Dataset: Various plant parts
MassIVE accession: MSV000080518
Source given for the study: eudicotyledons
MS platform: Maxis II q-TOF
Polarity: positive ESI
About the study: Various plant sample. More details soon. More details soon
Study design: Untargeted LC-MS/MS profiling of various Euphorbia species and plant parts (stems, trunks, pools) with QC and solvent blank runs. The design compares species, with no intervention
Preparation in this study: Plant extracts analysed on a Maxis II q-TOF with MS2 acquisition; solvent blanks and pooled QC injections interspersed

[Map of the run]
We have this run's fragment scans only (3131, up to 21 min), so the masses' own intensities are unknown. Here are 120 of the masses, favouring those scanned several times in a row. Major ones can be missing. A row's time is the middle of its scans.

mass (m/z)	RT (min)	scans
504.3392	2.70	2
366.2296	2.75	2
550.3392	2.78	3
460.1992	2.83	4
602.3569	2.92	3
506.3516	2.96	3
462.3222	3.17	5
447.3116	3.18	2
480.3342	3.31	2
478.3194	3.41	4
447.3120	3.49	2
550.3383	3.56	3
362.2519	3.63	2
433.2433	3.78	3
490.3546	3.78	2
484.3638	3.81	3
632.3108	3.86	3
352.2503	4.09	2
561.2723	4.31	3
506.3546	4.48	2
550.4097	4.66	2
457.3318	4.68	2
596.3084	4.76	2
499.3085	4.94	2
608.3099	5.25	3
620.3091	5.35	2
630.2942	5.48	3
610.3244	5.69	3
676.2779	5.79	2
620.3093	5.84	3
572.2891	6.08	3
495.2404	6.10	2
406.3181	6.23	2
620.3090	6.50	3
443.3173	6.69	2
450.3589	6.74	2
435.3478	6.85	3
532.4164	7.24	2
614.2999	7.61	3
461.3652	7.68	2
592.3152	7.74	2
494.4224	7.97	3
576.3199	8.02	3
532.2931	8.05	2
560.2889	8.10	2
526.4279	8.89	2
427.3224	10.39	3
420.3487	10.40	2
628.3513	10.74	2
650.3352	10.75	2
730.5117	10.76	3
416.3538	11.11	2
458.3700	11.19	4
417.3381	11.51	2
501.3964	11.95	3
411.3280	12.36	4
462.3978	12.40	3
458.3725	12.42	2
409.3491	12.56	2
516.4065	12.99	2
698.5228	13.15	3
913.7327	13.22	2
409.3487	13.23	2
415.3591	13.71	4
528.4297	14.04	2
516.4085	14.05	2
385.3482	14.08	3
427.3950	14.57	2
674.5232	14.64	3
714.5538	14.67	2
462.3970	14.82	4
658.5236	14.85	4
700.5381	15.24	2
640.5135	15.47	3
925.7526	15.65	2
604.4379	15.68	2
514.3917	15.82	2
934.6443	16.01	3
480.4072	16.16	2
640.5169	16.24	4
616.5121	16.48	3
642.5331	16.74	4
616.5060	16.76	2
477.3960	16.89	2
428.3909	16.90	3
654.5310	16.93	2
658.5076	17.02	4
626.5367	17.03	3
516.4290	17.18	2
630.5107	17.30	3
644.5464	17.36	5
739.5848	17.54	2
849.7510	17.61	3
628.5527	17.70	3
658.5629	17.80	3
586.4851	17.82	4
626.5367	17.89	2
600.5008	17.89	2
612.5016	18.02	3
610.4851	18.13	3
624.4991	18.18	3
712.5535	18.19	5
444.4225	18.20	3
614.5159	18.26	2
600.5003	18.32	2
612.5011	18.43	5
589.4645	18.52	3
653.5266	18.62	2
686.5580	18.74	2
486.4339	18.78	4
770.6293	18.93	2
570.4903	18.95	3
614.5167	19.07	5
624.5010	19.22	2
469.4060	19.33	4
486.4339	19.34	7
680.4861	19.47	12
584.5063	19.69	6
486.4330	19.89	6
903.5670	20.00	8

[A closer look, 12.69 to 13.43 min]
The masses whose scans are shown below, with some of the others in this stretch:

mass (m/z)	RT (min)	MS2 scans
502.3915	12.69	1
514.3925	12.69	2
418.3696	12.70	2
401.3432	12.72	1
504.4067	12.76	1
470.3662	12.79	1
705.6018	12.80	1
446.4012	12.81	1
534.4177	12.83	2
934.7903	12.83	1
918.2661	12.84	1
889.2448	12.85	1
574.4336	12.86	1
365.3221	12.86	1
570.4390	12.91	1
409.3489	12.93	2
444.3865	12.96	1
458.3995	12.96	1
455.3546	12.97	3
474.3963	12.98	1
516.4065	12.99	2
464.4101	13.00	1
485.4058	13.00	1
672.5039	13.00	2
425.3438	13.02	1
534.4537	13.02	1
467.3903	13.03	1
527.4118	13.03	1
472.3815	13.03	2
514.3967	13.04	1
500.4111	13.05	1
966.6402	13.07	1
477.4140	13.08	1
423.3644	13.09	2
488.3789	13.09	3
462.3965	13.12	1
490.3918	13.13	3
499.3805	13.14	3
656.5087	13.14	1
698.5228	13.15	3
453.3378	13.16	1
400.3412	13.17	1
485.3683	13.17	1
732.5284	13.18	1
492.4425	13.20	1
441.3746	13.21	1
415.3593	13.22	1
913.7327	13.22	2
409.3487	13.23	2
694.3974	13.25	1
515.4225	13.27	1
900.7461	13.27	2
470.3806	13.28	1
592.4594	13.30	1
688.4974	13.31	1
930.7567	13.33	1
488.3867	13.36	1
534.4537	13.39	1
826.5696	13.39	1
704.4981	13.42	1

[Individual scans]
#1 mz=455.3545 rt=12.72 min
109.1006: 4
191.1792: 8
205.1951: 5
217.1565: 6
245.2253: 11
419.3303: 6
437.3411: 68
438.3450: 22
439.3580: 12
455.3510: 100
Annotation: Ion C30H47O3+, likely [M+H]+ of C30H46O3; structure open. Estimated probability 0.78.
Assigned peaks: 455.3510: C30H47O3+ (precursor); 437.3411: C30H45O2+; 419.3303: C30H43O+; 245.2253: C18H29+; 205.1951: C15H25+; 109.1006: C8H13+

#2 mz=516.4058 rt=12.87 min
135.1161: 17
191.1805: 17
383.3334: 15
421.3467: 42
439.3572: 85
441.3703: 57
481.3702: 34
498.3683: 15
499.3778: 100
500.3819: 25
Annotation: Ion C32H54NO4+, likely [M+NH4]+ of C32H50O4; structure open. Estimated probability 0.93.
Assigned peaks: 499.3778: C32H51O4+; 498.3683: C32H50O4+•; 481.3702: C32H49O3+; 441.3703: C30H49O2+; 439.3572: C30H47O2+; 421.3467: C30H45O+

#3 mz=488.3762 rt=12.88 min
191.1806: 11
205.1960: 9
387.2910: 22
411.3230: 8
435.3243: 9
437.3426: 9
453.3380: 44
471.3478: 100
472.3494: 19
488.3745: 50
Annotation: The ion is C30H50NO4+. Estimated probability 0.98.
Assigned peaks: 488.3745: C30H50NO4+ (precursor); 471.3478: C30H47O4+; 453.3380: C30H45O3+; 435.3243: C30H43O2+; 387.2910: C25H39O3+; 205.1960: C15H25+

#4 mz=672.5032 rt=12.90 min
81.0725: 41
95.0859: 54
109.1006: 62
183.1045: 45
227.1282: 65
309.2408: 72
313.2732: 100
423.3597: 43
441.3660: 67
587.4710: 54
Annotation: Low-mass fragments fit 109.1006 C8H13+, 95.0859 C7H11+.

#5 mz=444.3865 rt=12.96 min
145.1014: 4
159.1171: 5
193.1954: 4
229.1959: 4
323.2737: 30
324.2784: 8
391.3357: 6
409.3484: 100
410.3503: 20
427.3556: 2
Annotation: Ion C29H50NO2+, likely [M+NH4]+ of C29H46O2; structure open. Estimated probability 0.92.
Assigned peaks: 409.3484: C29H45O+; 391.3357: C29H43+; 159.1171: C12H15+; 145.1014: C11H13+

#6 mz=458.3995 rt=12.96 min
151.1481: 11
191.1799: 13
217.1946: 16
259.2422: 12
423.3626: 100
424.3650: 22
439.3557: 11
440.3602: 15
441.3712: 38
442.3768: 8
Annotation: Ion C30H52NO2+, likely [M+NH4]+ of C30H48O2; structure open. Estimated probability 0.97.
Assigned peaks: 441.3712: C30H49O2+; 423.3626: C30H47O+; 259.2422: C19H31+; 217.1946: C16H25+; 151.1481: C11H19+

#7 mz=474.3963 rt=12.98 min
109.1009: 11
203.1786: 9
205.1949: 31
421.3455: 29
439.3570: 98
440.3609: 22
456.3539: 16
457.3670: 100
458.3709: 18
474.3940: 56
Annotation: The ion is C30H52NO3+. Estimated probability 1.00.
Assigned peaks: 474.3940: C30H52NO3+ (precursor); 457.3670: C30H49O3+; 439.3570: C30H47O2+; 421.3455: C30H45O+; 205.1949: C15H25+; 109.1009: C8H13+

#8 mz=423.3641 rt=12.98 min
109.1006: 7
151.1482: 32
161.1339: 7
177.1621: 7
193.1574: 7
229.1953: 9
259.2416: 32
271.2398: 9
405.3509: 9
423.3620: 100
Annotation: The ion is C30H47O+. Estimated probability 0.99. Likely class: Prenol lipids.
Assigned peaks: 423.3620: C30H47O+ (precursor); 405.3509: C30H45+; 259.2416: C19H31+; 229.1953: C17H25+; 151.1482: C11H19+; 109.1006: C8H13+

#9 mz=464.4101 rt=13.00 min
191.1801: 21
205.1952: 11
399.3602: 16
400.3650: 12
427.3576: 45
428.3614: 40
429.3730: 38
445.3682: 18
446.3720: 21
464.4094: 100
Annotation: Best ion formula, uncertain: C29H54NO3+. Another ion of the same compound would help confirm this.

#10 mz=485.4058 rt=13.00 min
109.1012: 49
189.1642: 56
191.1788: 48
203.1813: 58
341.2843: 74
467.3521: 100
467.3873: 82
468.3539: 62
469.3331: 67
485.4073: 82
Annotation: Low-mass fragments fit 109.1012 C8H13+.

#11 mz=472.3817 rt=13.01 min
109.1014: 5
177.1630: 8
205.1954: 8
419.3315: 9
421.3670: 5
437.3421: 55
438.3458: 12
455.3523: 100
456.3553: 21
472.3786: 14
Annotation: The ion is C30H50NO3+. Estimated probability 1.00.
Assigned peaks: 472.3786: C30H50NO3+ (precursor); 455.3523: C30H47O3+; 437.3421: C30H45O2+; 419.3315: C30H43O+; 205.1954: C15H25+; 177.1630: C13H21+; 109.1014: C8H13+

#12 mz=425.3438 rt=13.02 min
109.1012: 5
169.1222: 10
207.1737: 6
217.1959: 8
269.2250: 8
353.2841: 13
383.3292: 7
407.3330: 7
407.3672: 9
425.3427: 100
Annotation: Best ion formula, uncertain: C29H45O2+. Estimated probability 0.81.
Assigned peaks: 425.3427: C29H45O2+ (precursor); 407.3330: C29H43O+; 383.3292: C27H43O+; 353.2841: C25H37O+; 269.2250: C20H29+; 217.1959: C16H25+; 207.1737: C14H23O+; 169.1222: C10H17O2+; 109.1012: C8H13+

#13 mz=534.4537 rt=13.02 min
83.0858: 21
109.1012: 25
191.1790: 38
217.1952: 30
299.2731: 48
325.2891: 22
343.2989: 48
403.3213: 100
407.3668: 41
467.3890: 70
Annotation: [M+NH4]+ of C33H56O4; a weak lead is COC(C)(C)C=CCC(C)(O)C1CCC2(C)C1CCC1C3(C)CCC(OC(C)=O)C(C)(C)C3CCC12C or something close to it. Estimated probability 0.52. Likely class: Prenol lipids.
Possible structures for C33H56O4 [M+NH4]+ (probability): COC(C)(C)C=CCC(C)(O)C1CCC2(C)C1CCC1C3(C)CCC(OC(C)=O)C(C)(C)C3CCC12C, p=17%; not listed, p=83%
Assigned peaks: 467.3890: C32H51O2+; 407.3668: C30H47+; 403.3213: C26H43O3+; 343.2989: C24H39O+; 299.2731: C22H35+; 217.1952: C16H25+; 109.1012: C8H13+; 83.0858: C6H11+

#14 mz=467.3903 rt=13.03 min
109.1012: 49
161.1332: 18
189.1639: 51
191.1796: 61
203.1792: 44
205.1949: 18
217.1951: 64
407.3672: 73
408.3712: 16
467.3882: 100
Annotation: The ion is C32H51O2+. Estimated probability 1.00. Likely class: Prenol lipids.
Assigned peaks: 467.3882: C32H51O2+ (precursor); 407.3672: C30H47+; 217.1951: C16H25+; 205.1949: C15H25+; 109.1012: C8H13+

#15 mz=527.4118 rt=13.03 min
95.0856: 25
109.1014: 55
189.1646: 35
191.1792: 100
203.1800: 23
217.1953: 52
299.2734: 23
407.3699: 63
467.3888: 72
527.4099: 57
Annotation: The ion is C34H55O4+. Estimated probability 1.00. Likely class: Prenol lipids.
Assigned peaks: 527.4099: C34H55O4+ (precursor); 467.3888: C32H51O2+; 299.2734: C22H35+; 217.1953: C16H25+; 109.1014: C8H13+; 95.0856: C7H11+

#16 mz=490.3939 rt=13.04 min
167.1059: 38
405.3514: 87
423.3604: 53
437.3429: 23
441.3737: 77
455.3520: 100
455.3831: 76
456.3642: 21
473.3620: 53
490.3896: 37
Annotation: Best ion formula, uncertain: C30H52NO4+. A better scan would help confirm this.

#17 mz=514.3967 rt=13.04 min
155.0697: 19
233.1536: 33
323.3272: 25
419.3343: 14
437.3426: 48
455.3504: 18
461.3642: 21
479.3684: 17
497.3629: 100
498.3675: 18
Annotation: Formula candidates: C29H56NO4S+ 0.13.

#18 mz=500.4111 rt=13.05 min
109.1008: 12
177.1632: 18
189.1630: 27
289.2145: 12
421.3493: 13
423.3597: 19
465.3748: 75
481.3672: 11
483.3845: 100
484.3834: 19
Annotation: Ion C32H54NO3+, likely [M+NH4]+ of C32H50O3; structure open. Estimated probability 0.89.
Assigned peaks: 483.3845: C32H51O3+; 465.3748: C32H49O2+; 423.3597: C30H47O+; 289.2145: C19H29O2+; 177.1632: C13H21+; 109.1008: C8H13+

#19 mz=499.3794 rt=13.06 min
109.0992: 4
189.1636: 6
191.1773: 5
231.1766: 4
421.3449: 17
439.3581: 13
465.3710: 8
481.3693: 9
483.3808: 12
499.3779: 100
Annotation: The ion is C32H51O4+. Estimated probability 0.98. Likely class: Prenol lipids. May be an in-source fragment.
Assigned peaks: 499.3779: C32H51O4+ (precursor); 481.3693: C32H49O3+; 439.3581: C30H47O2+; 421.3449: C30H45O+

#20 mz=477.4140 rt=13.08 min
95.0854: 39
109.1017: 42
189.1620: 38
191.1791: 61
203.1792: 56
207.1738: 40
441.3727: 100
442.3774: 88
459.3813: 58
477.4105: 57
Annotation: Ion C30H54NO3+, likely [M+NH4]+ of C30H50O3; structure open. What was isolated is the M+1 isotope of that ion. Estimated probability 0.92.

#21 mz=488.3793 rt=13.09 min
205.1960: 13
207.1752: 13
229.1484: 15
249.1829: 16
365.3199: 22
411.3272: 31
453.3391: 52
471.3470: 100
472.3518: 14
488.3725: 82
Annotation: Mass differences fit H2O + NH3 to 453.3391.

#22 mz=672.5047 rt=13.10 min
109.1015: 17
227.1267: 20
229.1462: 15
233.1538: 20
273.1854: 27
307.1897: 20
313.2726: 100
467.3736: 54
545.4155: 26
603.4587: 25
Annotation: Low-mass fragments fit 109.1015 C8H13+.

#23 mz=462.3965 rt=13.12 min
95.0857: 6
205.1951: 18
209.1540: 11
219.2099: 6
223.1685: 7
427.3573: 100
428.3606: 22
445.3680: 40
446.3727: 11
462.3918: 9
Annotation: Best ion formula, uncertain: C29H52NO3+. Another ion of the same compound would help confirm this. Estimated probability 0.63.
Assigned peaks: 462.3918: C29H52NO3+ (precursor); 445.3680: C29H49O3+; 427.3573: C29H47O2+; 223.1685: C14H23O2+; 219.2099: C16H27+; 209.1540: C13H21O2+; 205.1951: C15H25+; 95.0857: C7H11+

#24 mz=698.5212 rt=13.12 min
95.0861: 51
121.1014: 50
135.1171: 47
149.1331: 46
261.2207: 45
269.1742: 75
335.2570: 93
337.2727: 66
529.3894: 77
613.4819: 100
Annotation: Low-mass fragments fit 95.0861 C7H11+.

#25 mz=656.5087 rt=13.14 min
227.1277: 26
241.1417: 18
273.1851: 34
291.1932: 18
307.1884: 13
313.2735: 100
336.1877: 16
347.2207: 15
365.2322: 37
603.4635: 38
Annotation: [M+NH4]+ of C37H66O8; a weak lead is CCCCCC(O)C=CC1C(O)CC(O)C1CC=CCC(=O)OC(CO)COC(=O)CCCCCCCCCCCCC(C)C or something close to it. Estimated probability 0.50.
Assigned peaks: 603.4635: C37H63O6+; 347.2207: C21H31O4+; 313.2735: C19H37O3+; 273.1851: C18H25O2+; 227.1277: C12H19O4+

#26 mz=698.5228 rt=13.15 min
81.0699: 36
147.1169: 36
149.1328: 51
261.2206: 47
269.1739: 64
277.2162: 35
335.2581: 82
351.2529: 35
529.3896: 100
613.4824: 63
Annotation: Low-mass fragments fit 147.1169 C11H15+, 81.0699 C6H9+.

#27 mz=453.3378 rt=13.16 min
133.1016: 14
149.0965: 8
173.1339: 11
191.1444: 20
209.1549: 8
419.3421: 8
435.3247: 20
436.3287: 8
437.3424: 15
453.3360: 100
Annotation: The ion is C30H45O3+.

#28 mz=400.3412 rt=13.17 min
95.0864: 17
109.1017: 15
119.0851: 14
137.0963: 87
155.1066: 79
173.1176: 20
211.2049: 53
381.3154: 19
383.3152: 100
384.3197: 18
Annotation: Low-mass fragments fit 173.1176 C9H17O3+, 137.0963 C9H13O+, 119.0851 C9H11+, 109.1017 C8H13+, 95.0864 C7H11+.

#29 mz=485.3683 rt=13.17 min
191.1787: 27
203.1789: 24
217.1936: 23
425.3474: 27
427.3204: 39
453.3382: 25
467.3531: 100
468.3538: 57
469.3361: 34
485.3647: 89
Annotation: Mass differences fit CH4O to 453.3382.

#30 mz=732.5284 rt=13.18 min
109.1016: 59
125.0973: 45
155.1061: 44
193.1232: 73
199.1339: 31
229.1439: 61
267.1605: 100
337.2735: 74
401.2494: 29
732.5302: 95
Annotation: Formula candidates: C39H74NO11+ 0.54. Assuming C39H74NO11+: fragments: 401.2494 C28H33O2+, 337.2735 C21H37O3+, 267.1605 C15H23O4+, 229.1439 C12H21O4+, 199.1339 C11H19O3+, 193.1232 C12H17O2+, 155.1061 C9H15O2+, 109.1016 C8H13+.

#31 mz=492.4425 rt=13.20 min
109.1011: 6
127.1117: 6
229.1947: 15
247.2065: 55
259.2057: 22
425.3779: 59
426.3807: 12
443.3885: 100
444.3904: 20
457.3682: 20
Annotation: Ion C31H58NO3+, likely [M+NH4]+ of C31H54O3; structure open. Estimated probability 0.96.
Assigned peaks: 443.3885: C30H51O2+; 425.3779: C30H49O+; 259.2057: C18H27O+; 247.2065: C17H27O+; 229.1947: C17H25+; 127.1117: C8H15O+; 109.1011: C8H13+

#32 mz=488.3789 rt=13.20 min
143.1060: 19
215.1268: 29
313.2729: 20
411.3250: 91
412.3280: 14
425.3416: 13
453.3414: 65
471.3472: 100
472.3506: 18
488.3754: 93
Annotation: Mass differences fit H2O + NH3 to 453.3414.

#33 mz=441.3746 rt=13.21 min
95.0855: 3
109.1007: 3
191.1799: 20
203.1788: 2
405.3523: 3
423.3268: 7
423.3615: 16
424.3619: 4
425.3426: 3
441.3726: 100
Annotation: Ion C30H49O2+, likely [M+H]+ of C30H48O2; structure open. Estimated probability 0.82. Likely class: Prenol lipids.
Assigned peaks: 441.3726: C30H49O2+ (precursor); 425.3426: C29H45O2+; 423.3615: C30H47O+; 405.3523: C30H45+; 109.1007: C8H13+; 95.0855: C7H11+

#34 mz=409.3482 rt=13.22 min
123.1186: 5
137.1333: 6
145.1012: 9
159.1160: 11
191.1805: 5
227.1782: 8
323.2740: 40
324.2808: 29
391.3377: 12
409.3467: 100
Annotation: The ion is C29H45O+. Estimated probability 0.99.
Assigned peaks: 409.3467: C29H45O+ (precursor); 391.3377: C29H43+; 324.2808: C24H36+•; 323.2740: C24H35+; 227.1782: C17H23+; 159.1160: C12H15+; 145.1012: C11H13+; 137.1333: C10H17+

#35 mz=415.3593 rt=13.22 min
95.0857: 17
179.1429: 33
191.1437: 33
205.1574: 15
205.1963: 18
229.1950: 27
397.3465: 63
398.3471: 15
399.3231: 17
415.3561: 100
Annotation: The ion is C28H47O2+. Estimated probability 0.96.
Assigned peaks: 415.3561: C28H47O2+ (precursor); 397.3465: C28H45O+; 229.1950: C17H25+; 205.1963: C15H25+; 205.1574: C14H21O+; 191.1437: C13H19O+; 179.1429: C12H19O+; 95.0857: C7H11+

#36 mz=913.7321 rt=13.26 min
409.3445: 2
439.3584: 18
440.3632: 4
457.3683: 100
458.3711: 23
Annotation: The ion is C60H97O6+. Estimated probability 0.95. Likely class: Prenol lipids.
Assigned peaks: 457.3683: C30H49O3+; 439.3584: C30H47O2+

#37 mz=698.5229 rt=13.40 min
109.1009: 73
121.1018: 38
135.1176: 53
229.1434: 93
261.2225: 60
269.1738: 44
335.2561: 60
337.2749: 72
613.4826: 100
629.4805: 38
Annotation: Low-mass fragments fit 109.1009 C8H13+.

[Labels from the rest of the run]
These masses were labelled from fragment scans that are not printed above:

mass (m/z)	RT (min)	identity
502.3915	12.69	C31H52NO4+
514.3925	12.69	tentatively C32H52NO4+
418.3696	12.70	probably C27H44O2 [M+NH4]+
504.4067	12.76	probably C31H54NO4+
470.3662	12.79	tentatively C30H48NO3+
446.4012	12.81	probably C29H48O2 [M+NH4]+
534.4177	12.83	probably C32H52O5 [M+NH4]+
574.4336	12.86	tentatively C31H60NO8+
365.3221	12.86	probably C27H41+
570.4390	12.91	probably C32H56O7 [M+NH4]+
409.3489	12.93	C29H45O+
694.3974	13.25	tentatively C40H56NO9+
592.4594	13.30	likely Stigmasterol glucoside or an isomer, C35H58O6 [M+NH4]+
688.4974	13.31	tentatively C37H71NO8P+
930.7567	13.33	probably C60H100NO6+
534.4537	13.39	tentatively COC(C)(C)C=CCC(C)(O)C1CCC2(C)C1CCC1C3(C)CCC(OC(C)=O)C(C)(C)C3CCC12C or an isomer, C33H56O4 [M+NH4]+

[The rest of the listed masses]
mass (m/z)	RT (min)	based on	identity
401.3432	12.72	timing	probably [M+H]+ of the molecule that gives 418.3696 (C27H44O2)
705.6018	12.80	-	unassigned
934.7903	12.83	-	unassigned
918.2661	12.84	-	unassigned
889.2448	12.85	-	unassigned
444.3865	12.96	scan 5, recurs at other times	probably C29H46O2 [M+NH4]+ (perhaps background, or a peak's tail)
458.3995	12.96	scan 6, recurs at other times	probably C30H48O2 [M+NH4]+ (perhaps background, or a peak's tail)
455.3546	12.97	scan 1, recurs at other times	probably C30H46O3 [M+H]+ (perhaps background, or a peak's tail)
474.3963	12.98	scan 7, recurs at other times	C30H52NO3+ (perhaps background, or a peak's tail)
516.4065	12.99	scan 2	probably C32H50O4 [M+NH4]+
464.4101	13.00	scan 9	tentatively C29H54NO3+
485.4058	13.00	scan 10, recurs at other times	unassigned (perhaps background, or a peak's tail)
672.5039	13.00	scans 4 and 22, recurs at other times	unassigned (perhaps background, or a peak's tail)
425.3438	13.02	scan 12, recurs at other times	tentatively C29H45O2+ (perhaps background, or a peak's tail)
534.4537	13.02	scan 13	tentatively COC(C)(C)C=CCC(C)(O)C1CCC2(C)C1CCC1C3(C)CCC(OC(C)=O)C(C)(C)C3CCC12C or an isomer, C33H56O4 [M+NH4]+
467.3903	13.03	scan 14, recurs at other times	C32H51O2+ (perhaps background, or a peak's tail)
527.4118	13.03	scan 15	C34H55O4+
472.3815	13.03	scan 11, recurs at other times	C30H50NO3+ (perhaps background, or a peak's tail)
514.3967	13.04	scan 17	unassigned
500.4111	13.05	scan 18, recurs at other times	probably C32H50O3 [M+NH4]+ (perhaps background, or a peak's tail)
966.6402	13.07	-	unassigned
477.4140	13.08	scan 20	perhaps an isotope peak of C30H54NO3+
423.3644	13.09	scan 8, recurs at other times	C30H47O+ (perhaps background, or a peak's tail)
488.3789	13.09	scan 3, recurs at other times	C30H50NO4+ (perhaps background, or a peak's tail)
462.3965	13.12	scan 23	tentatively C29H52NO3+
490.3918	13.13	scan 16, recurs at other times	tentatively C30H52NO4+ (perhaps background, or a peak's tail)
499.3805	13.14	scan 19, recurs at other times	C32H51O4+ (perhaps background, or a peak's tail)
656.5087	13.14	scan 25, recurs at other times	tentatively CCCCCC(O)C=CC1C(O)CC(O)C1CC=CCC(=O)OC(CO)COC(=O)CCCCCCCCCCCCC(C)C or an isomer, C37H66O8 [M+NH4]+ (perhaps background, or a peak's tail)
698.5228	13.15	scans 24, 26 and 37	unassigned
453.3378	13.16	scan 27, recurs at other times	probably C30H45O3+ (perhaps background, or a peak's tail)
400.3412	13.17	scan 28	unassigned
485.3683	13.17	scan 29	unassigned
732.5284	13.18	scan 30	unassigned
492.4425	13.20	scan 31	probably C31H54O3 [M+NH4]+
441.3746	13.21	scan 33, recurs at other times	probably C30H48O2 [M+H]+ (perhaps background, or a peak's tail)
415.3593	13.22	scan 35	C28H47O2+
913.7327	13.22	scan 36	C60H97O6+
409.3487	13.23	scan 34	C29H45O+
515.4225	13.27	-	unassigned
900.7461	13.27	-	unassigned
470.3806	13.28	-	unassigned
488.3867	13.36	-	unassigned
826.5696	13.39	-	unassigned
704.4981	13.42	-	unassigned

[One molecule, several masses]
- At 12.70 min, 2 masses probably come from one molecule, C27H44O2: 418.3696 [M+NH4]+ and 401.3432 [M+H]+.